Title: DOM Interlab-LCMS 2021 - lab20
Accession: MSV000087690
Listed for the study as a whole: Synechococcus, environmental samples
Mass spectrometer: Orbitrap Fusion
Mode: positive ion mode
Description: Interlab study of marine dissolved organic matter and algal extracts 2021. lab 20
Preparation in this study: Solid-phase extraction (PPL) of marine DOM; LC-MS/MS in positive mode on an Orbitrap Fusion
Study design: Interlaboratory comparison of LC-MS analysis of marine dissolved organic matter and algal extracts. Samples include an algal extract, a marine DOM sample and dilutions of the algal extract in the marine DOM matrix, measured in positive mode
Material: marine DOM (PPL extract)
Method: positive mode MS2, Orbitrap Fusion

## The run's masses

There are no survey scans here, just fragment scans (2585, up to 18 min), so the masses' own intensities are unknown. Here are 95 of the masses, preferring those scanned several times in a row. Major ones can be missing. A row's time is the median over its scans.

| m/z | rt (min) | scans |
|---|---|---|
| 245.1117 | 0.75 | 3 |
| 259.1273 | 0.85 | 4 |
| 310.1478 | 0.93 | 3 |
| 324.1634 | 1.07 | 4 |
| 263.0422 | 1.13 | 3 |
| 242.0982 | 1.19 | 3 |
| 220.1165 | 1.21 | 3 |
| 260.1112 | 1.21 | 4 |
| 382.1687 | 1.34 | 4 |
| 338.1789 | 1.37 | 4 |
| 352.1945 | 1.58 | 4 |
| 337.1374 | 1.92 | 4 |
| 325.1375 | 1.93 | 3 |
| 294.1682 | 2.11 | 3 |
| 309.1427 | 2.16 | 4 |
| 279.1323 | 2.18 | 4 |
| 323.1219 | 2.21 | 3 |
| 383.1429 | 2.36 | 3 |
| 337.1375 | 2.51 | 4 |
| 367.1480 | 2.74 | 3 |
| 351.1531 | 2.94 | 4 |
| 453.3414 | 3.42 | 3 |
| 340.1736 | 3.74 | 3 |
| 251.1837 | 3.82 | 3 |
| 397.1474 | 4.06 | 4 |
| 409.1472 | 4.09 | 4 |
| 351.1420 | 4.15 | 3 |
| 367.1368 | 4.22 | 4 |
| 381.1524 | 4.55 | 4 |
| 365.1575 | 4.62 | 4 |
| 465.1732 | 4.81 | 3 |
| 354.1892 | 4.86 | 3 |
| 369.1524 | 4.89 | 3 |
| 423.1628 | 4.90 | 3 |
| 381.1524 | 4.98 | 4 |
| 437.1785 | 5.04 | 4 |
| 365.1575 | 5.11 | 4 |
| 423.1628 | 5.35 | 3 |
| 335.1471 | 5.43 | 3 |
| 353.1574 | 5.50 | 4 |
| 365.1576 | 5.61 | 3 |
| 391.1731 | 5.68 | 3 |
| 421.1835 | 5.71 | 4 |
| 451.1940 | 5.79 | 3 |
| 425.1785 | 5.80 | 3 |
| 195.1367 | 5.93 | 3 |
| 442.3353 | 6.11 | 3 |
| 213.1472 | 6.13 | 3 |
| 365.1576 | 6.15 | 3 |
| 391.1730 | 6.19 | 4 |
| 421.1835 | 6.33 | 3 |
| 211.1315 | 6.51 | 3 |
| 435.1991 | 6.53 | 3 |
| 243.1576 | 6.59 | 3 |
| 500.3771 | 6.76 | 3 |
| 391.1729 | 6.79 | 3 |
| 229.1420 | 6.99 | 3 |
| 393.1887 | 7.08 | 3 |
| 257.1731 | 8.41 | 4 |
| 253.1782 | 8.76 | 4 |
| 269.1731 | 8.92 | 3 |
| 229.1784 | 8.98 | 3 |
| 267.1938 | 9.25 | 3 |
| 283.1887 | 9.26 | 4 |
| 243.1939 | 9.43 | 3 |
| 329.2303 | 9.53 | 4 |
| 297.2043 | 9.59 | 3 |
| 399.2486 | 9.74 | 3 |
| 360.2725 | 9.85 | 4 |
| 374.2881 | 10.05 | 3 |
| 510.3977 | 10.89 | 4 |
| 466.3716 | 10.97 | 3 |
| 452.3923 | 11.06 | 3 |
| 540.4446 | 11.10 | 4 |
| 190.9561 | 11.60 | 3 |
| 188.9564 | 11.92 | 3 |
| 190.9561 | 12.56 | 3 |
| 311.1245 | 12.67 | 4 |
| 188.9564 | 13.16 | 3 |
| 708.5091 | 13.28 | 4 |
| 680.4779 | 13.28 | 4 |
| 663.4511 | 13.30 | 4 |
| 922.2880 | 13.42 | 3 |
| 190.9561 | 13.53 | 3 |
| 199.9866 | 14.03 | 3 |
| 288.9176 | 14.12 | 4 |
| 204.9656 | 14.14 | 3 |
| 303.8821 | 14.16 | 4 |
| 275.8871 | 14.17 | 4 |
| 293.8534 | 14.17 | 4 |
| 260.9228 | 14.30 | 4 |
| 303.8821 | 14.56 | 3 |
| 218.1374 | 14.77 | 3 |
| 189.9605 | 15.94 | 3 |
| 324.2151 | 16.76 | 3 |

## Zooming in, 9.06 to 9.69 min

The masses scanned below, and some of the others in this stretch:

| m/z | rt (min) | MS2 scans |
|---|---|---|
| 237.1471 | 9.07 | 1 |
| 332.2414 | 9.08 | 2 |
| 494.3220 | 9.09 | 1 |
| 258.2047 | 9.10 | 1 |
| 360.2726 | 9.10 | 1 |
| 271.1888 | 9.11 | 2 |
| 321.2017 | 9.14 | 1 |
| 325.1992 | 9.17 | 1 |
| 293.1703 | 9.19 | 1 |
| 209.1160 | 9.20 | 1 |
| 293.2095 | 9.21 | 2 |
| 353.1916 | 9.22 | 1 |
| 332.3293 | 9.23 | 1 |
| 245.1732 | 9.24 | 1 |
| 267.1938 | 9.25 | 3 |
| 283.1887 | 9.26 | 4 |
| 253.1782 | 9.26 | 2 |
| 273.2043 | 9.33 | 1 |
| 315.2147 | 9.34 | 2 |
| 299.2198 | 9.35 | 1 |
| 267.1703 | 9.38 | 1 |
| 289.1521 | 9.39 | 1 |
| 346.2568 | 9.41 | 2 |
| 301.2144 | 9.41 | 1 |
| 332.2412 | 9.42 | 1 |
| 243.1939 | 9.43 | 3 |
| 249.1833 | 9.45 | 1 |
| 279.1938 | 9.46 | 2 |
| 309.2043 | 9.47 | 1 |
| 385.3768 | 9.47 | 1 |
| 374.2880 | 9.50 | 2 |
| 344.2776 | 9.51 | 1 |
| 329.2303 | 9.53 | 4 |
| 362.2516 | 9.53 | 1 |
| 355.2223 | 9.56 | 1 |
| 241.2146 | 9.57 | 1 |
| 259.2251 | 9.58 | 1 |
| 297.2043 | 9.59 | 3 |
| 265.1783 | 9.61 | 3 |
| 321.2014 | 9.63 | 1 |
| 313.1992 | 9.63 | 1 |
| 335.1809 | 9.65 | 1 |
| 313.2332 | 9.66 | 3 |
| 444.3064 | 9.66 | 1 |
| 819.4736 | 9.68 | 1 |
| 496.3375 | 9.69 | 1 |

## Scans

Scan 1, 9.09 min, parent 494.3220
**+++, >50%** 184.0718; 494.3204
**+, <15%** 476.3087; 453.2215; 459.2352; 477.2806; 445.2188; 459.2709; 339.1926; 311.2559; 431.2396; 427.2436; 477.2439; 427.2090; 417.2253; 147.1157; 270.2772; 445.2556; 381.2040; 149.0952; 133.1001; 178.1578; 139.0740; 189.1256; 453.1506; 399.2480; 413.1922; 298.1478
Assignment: Tentatively the lipid LPC 16:1 (C24H48NO7P, [M+H]+).
Fragment ions:
- m/z 184.0718 C5H15NO4P+
- m/z 476.3087 C24H47NO6P+ (H2O lost)
- m/z 494.3204 C24H49NO7P+ (precursor)

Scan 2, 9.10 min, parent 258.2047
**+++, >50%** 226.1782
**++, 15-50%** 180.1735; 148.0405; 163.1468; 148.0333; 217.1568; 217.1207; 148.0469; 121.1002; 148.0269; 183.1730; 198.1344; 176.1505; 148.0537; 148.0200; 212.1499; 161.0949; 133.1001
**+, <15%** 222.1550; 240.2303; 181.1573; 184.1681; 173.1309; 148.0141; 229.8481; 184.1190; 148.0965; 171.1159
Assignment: C14H28NO3+; most likely C14H27NO3 as [M+H]+. No structure assigned.

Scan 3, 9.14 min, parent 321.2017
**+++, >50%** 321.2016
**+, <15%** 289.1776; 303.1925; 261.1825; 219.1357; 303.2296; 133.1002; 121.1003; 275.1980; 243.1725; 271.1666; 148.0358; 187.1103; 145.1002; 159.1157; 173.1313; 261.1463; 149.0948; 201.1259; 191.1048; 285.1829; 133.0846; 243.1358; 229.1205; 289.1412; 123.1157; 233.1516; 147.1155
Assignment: Ion formula C17H30NaO4+; adduct and structure open. This ion alone may not settle the call.
Fragment ions:
- m/z 121.1003 C9H13+
- m/z 123.1157 C9H15+
- m/z 133.1002 C10H13+
- m/z 145.1002 C11H13+
- m/z 147.1155 C11H15+
- m/z 149.0948 C10H13O+
- m/z 159.1157 C12H15+
- m/z 173.1313 C13H17+
- m/z 201.1259 C14H17O+
- m/z 219.1357 C14H19O2+
- m/z 233.1516 C15H21O2+
- m/z 243.1725 C17H23O+
- m/z 261.1825 C17H25O2+
- m/z 321.2016 C17H30NaO4+ (precursor)

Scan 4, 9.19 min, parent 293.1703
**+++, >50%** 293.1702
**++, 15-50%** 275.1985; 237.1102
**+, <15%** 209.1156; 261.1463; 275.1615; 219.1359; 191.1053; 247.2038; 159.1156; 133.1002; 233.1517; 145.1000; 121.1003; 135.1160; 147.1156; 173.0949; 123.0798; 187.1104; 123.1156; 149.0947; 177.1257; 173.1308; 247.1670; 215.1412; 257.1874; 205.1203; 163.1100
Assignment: C15H26NaO4+; most likely C15H26O4 as [M+Na]+. No structure assigned. This ion alone may not settle the call.
Fragment ions:
- m/z 121.1003 C9H13+
- m/z 123.0798 C8H11O+
- m/z 123.1156 C9H15+
- m/z 133.1002 C10H13+
- m/z 135.1160 C10H15+
- m/z 145.1000 C11H13+
- m/z 147.1156 C11H15+
- m/z 149.0947 C10H13O+
- m/z 159.1156 C12H15+
- m/z 163.1100 C11H15O+
- m/z 173.0949 C12H13O+
- m/z 173.1308 C13H17+
- m/z 177.1257 C12H17O+
- m/z 187.1104 C13H15O+
- m/z 191.1053 C12H15O2+
- m/z 205.1203 C13H17O2+
- m/z 209.1156 C12H17O3+
- m/z 215.1412 C15H19O+
- m/z 219.1359 C14H19O2+
- m/z 233.1517 C15H21O2+
- m/z 293.1702 C15H26NaO4+ (precursor)

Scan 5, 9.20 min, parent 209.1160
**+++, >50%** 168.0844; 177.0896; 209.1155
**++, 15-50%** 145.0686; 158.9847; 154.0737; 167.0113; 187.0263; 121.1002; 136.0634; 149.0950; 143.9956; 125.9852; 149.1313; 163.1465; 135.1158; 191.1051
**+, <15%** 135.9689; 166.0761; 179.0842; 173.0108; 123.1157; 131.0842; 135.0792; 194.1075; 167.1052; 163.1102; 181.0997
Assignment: Best ion formula, uncertain: C12H17O3+.

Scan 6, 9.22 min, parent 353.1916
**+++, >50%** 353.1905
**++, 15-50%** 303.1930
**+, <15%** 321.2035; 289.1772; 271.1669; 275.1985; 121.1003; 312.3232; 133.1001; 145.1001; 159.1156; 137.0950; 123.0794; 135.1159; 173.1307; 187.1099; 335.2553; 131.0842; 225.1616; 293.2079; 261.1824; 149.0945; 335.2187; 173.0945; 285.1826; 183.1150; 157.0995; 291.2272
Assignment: Best ion formula, uncertain: C17H30NaO6+. This ion alone may not settle the call.
Fragment ions:
- m/z 121.1003 C9H13+
- m/z 123.0794 C8H11O+
- m/z 131.0842 C10H11+
- m/z 133.1001 C10H13+
- m/z 135.1159 C10H15+
- m/z 137.0950 C9H13O+
- m/z 145.1001 C11H13+
- m/z 149.0945 C10H13O+
- m/z 157.0995 C12H13+
- m/z 159.1156 C12H15+
- m/z 173.0945 C12H13O+
- m/z 173.1307 C13H17+
- m/z 183.1150 C14H15+
- m/z 187.1099 C13H15O+
- m/z 261.1824 C17H25O2+
- m/z 353.1905 C17H30NaO6+ (precursor)

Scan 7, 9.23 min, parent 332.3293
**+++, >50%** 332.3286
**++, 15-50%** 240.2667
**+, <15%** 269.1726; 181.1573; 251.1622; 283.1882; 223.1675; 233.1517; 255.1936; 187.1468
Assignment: [M]+ of C23H42N; probably Benzyl-dimethyl-tetradecylammonium, CCCCCCCCCCCCCC[N+](C)(C)Cc1ccccc1 or a near isomer. Class: Benzene and substituted derivatives.
Fragment ions:
- m/z 240.2667 C16H34N+ (C7H8 lost)
- m/z 332.3286 C23H42N+ (precursor)

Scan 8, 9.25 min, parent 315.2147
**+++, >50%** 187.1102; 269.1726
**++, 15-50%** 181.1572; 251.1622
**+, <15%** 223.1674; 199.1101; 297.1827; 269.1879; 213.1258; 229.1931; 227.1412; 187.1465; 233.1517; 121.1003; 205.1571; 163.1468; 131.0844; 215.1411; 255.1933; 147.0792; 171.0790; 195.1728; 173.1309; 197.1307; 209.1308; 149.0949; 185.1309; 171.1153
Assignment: C17H31O5+; most likely C17H30O5 as [M+H]+. No structure assigned.
Fragment ions:
- m/z 121.1003 C9H13+
- m/z 131.0844 C10H11+
- m/z 147.0792 C10H11O+
- m/z 149.0949 C10H13O+
- m/z 163.1468 C12H19+
- m/z 171.0790 C12H11O+
- m/z 173.1309 C13H17+
- m/z 181.1572 C12H21O+
- m/z 187.1465 C14H19+
- m/z 195.1728 C13H23O+
- m/z 197.1307 C15H17+
- m/z 199.1101 C14H15O+
- m/z 205.1571 C14H21O+
- m/z 213.1258 C15H17O+
- m/z 215.1411 C15H19O+
- m/z 223.1674 C14H23O2+ (C3H8O3 lost)
- m/z 227.1412 C16H19O+
- m/z 233.1517 C15H21O2+
- m/z 251.1622 C15H23O3+
- m/z 255.1933 C15H27O3+ (C2H4O2 lost)
- m/z 269.1726 C15H25O4+ (C2H6O lost)

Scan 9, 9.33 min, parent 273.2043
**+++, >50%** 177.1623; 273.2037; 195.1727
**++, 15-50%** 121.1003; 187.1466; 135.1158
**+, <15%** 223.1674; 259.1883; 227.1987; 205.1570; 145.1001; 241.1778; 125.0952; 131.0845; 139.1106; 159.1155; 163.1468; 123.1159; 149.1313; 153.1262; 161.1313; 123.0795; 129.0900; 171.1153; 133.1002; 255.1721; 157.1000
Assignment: Tentatively 14-methoxy-14-oxotetradecanoic acid, COC(=O)CCCCCCCCCCCCC(=O)O or a related isomer (C15H28O4, [M+H]+). Class: Fatty Acyls.
Fragment ions:
- m/z 121.1003 C9H13+
- m/z 125.0952 C8H13O+
- m/z 131.0845 C10H11+
- m/z 135.1158 C10H15+
- m/z 139.1106 C9H15O+
- m/z 145.1001 C11H13+
- m/z 159.1155 C12H15+
- m/z 163.1468 C12H19+
- m/z 177.1623 C13H21+
- m/z 187.1466 C14H19+
- m/z 195.1727 C13H23O+ (C2H6O3 lost)
- m/z 205.1570 C14H21O+
- m/z 223.1674 C14H23O2+
- m/z 227.1987 C14H27O2+ (CH2O2 lost)
- m/z 241.1778 C14H25O3+ (CH4O lost)
- m/z 259.1883 C14H27O4+ (CH2 lost)
- m/z 273.2037 C15H29O4+ (precursor)
Ranked candidates for C15H28O4 [M+H]+:
- 14-methoxy-14-oxotetradecanoic acid, COC(=O)CCCCCCCCCCCCC(=O)O (14%)
- Pentadecanedioic acid, O=C(O)CCCCCCCCCCCCCC(=O)O (5%)
- something else (81%)

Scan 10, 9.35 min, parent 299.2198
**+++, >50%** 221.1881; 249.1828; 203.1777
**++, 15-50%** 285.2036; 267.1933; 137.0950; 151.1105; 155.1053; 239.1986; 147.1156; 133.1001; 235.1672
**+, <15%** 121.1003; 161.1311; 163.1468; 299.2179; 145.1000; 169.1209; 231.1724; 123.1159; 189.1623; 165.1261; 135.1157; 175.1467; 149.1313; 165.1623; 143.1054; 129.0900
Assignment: Tentatively the lipid FA 16:2;O2 methyl ester (C17H30O4, [M+H]+).
Fragment ions:
- m/z 121.1003 C9H13+
- m/z 123.1159 C9H15+
- m/z 129.0900 C7H13O2+
- m/z 133.1001 C10H13+
- m/z 135.1157 C10H15+
- m/z 137.0950 C9H13O+
- m/z 143.1054 C8H15O2+
- m/z 145.1000 C11H13+
- m/z 147.1156 C11H15+
- m/z 149.1313 C11H17+
- m/z 151.1105 C10H15O+
- m/z 155.1053 C9H15O2+
- m/z 161.1311 C12H17+
- m/z 163.1468 C12H19+
- m/z 165.1261 C11H17O+
- m/z 165.1623 C12H21+
- m/z 169.1209 C10H17O2+
- m/z 189.1623 C14H21+
- m/z 203.1777 C15H23+
- m/z 221.1881 C15H25O+ (C2H6O3 lost)
- m/z 231.1724 C16H23O+
- m/z 235.1672 C15H23O2+
- m/z 239.1986 C15H27O2+ (C2H4O2 lost)
- m/z 249.1828 C16H25O2+
- m/z 267.1933 C16H27O3+ (CH4O lost)
- m/z 285.2036 C16H29O4+ (CH2 lost)
- m/z 299.2179 C17H31O4+ (precursor)

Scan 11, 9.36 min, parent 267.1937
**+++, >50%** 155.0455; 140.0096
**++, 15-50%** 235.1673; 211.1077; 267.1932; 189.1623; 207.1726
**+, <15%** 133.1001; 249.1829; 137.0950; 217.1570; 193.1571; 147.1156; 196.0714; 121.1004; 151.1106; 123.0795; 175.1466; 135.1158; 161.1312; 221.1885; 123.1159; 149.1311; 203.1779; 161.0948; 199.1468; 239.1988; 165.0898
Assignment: Ion formula C16H27O3+; adduct and structure open. Much of the strong signal is not assigned to this ion.

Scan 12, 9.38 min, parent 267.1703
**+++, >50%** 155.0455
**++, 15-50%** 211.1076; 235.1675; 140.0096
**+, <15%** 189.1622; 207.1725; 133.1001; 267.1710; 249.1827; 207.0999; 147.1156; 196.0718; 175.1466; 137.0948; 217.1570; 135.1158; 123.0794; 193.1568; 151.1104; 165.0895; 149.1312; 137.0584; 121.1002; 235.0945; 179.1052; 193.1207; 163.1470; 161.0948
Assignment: Best ion formula, uncertain: C12H28O4P+. This spectrum alone may not be enough to confirm it.
Fragment ions:
- m/z 121.1002 C9H13+
- m/z 123.0794 C8H11O+
- m/z 133.1001 C10H13+
- m/z 135.1158 C10H15+
- m/z 137.0948 C9H13O+
- m/z 147.1156 C11H15+
- m/z 149.1312 C11H17+
- m/z 151.1104 C10H15O+
- m/z 155.0455 C4H12O4P+
- m/z 211.1076 C8H20O4P+ (C4H8 lost)
- m/z 267.1710 C12H28O4P+ (precursor)
Ranked candidates for C12H27O4P [M+H]+:
- Tributyl phosphate, CCCCOP(=O)(OCCCC)OCCCC (29%)
- something else (71%)

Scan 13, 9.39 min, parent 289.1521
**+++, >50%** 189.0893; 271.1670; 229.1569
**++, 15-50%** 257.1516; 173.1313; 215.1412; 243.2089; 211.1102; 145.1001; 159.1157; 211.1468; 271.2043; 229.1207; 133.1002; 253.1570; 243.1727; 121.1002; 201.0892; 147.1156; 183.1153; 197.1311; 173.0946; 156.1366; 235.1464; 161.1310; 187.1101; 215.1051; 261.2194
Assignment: By mass alone: 173.1313 C13H17+, 161.1310 C12H17+, 159.1157 C12H15+, 156.1366 C9H18NO+, 147.1156 C11H15+, 145.1001 C11H13+, 133.1002 C10H13+, 121.1002 C9H13+. No formula scored well. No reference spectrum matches.

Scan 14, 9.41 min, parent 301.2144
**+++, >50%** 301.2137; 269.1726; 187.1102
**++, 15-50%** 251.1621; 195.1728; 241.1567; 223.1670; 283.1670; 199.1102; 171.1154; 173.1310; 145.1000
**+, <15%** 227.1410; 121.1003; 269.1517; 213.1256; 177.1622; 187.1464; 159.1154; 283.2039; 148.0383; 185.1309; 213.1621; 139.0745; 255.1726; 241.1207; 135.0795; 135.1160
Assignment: Ion formula C20H29O2+; adduct and structure open.
Fragment ions:
- m/z 121.1003 C9H13+
- m/z 135.0795 C9H11O+
- m/z 135.1160 C10H15+
- m/z 139.0745 C8H11O2+
- m/z 145.1000 C11H13+
- m/z 159.1154 C12H15+
- m/z 171.1154 C13H15+
- m/z 173.1310 C13H17+
- m/z 177.1622 C13H21+
- m/z 185.1309 C14H17+
- m/z 187.1102 C13H15O+
- m/z 187.1464 C14H19+
- m/z 195.1728 C13H23O+
- m/z 199.1102 C14H15O+
- m/z 213.1256 C15H17O+ (C5H12O lost)
- m/z 213.1621 C16H21+ (C4H8O2 lost)
- m/z 223.1670 C14H23O2+ (C6H6 lost)
- m/z 227.1410 C16H19O+ (C4H10O lost)
- m/z 241.1567 C17H21O+ (C3H8O lost)
- m/z 255.1726 C18H23O+ (C2H6O lost)
- m/z 283.2039 C20H27O+ (H2O lost)
- m/z 301.2137 C20H29O2+ (precursor)
Ranked candidates for C20H28O2 [M+H]+:
- dehydroabietic acid, CC(C)c1ccc2c(c1)CCC1C(C)(C(=O)O)CCCC21C (25%)
- CC(C)c1ccc2c(c1)C(O)CC1C(C)(C=O)CCCC21C (7%)
- something else (68%)

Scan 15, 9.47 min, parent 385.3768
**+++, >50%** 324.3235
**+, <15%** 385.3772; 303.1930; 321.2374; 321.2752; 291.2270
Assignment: Tentative formulas, best first: C23H49N2O2+, score 0.48. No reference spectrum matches.

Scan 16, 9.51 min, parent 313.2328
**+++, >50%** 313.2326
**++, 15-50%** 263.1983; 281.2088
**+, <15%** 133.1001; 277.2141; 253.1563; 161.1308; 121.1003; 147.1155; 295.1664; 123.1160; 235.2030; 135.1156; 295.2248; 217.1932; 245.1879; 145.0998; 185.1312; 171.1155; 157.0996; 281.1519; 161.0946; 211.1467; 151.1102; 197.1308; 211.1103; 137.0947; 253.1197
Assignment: No formula scored well. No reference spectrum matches.

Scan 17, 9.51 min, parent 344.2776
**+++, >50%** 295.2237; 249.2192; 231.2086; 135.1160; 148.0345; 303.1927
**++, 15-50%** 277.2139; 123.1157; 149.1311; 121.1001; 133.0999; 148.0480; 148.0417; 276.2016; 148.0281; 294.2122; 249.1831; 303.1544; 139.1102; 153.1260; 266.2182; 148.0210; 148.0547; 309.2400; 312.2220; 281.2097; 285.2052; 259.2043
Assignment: Best ion formula, uncertain: C19H38NO4+.
Fragment ions:
- m/z 121.1001 C9H13+
- m/z 123.1157 C9H15+
- m/z 133.0999 C10H13+
- m/z 135.1160 C10H15+
- m/z 139.1102 C9H15O+
- m/z 149.1311 C11H17+
- m/z 153.1260 C10H17O+
- m/z 231.2086 C17H27+
- m/z 249.1831 C16H25O2+
- m/z 249.2192 C17H29O+
- m/z 259.2043 C18H27O+
- m/z 277.2139 C18H29O2+
- m/z 281.2097 C17H29O3+
- m/z 295.2237 C18H31O3+
- m/z 309.2400 C19H33O3+ (H2O + NH3 lost)

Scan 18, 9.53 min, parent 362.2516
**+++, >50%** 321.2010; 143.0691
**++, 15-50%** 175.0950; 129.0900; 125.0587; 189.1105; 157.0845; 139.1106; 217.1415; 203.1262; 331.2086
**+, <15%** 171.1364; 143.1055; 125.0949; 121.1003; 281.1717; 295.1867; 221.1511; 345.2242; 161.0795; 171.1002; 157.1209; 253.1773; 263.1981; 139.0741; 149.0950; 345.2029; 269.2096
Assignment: C18H36NO6+; most likely C18H32O6 as [M+NH4]+. No structure assigned.
Fragment ions:
- m/z 121.1003 C9H13+
- m/z 125.0587 C7H9O2+
- m/z 125.0949 C8H13O+
- m/z 129.0900 C7H13O2+
- m/z 139.1106 C9H15O+
- m/z 143.0691 C7H11O3+
- m/z 143.1055 C8H15O2+
- m/z 157.0845 C8H13O3+
- m/z 161.0795 C7H13O4+
- m/z 171.1002 C9H15O3+
- m/z 171.1364 C10H19O2+
- m/z 175.0950 C8H15O4+
- m/z 189.1105 C9H17O4+
- m/z 203.1262 C10H19O4+
- m/z 217.1415 C11H21O4+
- m/z 281.1717 C16H25O4+
- m/z 331.2086 C17H31O6+ (CH5N lost)
- m/z 345.2242 C18H33O6+ (NH3 lost)

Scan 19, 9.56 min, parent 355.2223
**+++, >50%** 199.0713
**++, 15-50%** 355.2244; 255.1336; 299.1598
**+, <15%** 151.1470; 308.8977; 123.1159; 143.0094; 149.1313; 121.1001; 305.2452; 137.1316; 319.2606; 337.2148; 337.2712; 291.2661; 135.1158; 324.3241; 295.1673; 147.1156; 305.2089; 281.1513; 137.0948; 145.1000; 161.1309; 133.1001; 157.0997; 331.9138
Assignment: Losses from the precursor: C4H8 to 299.1598. Tentative formulas, best first: C16H36O6P+, score 0.77; C21H32NaO3+, score 0.13. If right, neutral C16H35O6P, [M+H]+. If C16H36O6P+: assigned product ions: 299.1598 C12H28O6P+, 255.1336 C10H24O5P+, 199.0713 C6H16O5P+, 161.1309 C12H17+, 157.0997 C12H13+, 151.1470 C11H19+, 149.1313 C11H17+, 147.1156 C11H15+, 145.1000 C11H13+, 143.0094 C2H8O5P+, 137.1316 C10H17+, 137.0948 C9H13O+, 135.1158 C10H15+, 133.1001 C10H13+, 123.1159 C9H15+, 121.1001 C9H13+. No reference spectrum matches.

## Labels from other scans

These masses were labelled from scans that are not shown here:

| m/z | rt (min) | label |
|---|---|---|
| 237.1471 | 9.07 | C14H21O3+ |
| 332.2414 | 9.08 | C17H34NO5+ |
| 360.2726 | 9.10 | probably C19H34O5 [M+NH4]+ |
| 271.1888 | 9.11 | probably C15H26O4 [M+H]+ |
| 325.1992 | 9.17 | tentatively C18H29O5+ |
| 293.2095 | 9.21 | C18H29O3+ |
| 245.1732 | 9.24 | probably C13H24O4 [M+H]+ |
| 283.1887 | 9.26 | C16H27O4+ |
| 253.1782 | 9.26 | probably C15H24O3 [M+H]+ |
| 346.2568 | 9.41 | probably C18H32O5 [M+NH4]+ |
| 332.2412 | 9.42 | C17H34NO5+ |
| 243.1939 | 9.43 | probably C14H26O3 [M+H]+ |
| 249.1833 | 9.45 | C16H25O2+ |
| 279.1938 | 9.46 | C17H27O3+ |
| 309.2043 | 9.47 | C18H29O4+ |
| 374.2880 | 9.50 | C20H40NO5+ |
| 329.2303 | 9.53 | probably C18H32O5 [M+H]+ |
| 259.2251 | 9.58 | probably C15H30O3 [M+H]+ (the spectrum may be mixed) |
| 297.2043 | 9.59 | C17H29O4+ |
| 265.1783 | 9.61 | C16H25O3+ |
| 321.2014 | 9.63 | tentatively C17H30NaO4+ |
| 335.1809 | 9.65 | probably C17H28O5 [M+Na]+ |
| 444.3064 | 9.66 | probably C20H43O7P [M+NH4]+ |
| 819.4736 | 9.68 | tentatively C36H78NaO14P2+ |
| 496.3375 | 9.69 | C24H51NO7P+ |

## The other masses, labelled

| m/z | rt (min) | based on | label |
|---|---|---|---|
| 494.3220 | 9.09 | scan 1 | tentatively LPC 16:1, C24H48NO7P [M+H]+ |
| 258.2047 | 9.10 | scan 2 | probably C14H27NO3 [M+H]+ |
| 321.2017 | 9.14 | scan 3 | probably C17H30NaO4+ |
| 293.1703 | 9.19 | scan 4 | probably C15H26O4 [M+Na]+ |
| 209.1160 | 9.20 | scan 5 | tentatively C12H17O3+ |
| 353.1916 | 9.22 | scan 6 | tentatively C17H30NaO6+ |
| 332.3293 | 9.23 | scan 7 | likely Benzyl-dimethyl-tetradecylammonium or an isomer, C23H42N [M]+, usually a lab contaminant |
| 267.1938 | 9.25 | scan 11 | probably C16H27O3+ (the spectrum may be mixed) |
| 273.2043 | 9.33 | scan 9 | tentatively 14-methoxy-14-oxotetradecanoic acid or an isomer, C15H28O4 [M+H]+ |
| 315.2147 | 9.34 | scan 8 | probably C17H30O5 [M+H]+ |
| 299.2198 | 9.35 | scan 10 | tentatively FA 16:2;O2 methyl ester, C17H30O4 [M+H]+ |
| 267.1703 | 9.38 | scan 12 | tentatively C12H28O4P+ |
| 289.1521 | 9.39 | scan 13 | no label |
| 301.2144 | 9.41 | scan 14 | C20H29O2+ |
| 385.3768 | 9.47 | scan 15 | no label |
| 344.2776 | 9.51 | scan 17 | tentatively C19H38NO4+ |
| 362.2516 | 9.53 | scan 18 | probably C18H32O6 [M+NH4]+ |
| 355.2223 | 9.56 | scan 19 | no label |
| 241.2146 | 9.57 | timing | probably [M+H-H2O]+ of the molecule that gives 259.2251 (C15H30O3) |
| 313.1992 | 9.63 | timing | probably [M+H]+ of the molecule that gives 335.1809 (C17H28O5) |
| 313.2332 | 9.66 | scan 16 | no label |

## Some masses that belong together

- At 9.58 min, 2 masses probably come from one molecule, C15H30O3: 259.2251 [M+H]+ and 241.2146 [M+H-H2O]+.
- At 9.65 min, 2 masses probably come from one molecule, C17H28O5: 335.1809 [M+Na]+ and 313.1992 [M+H]+.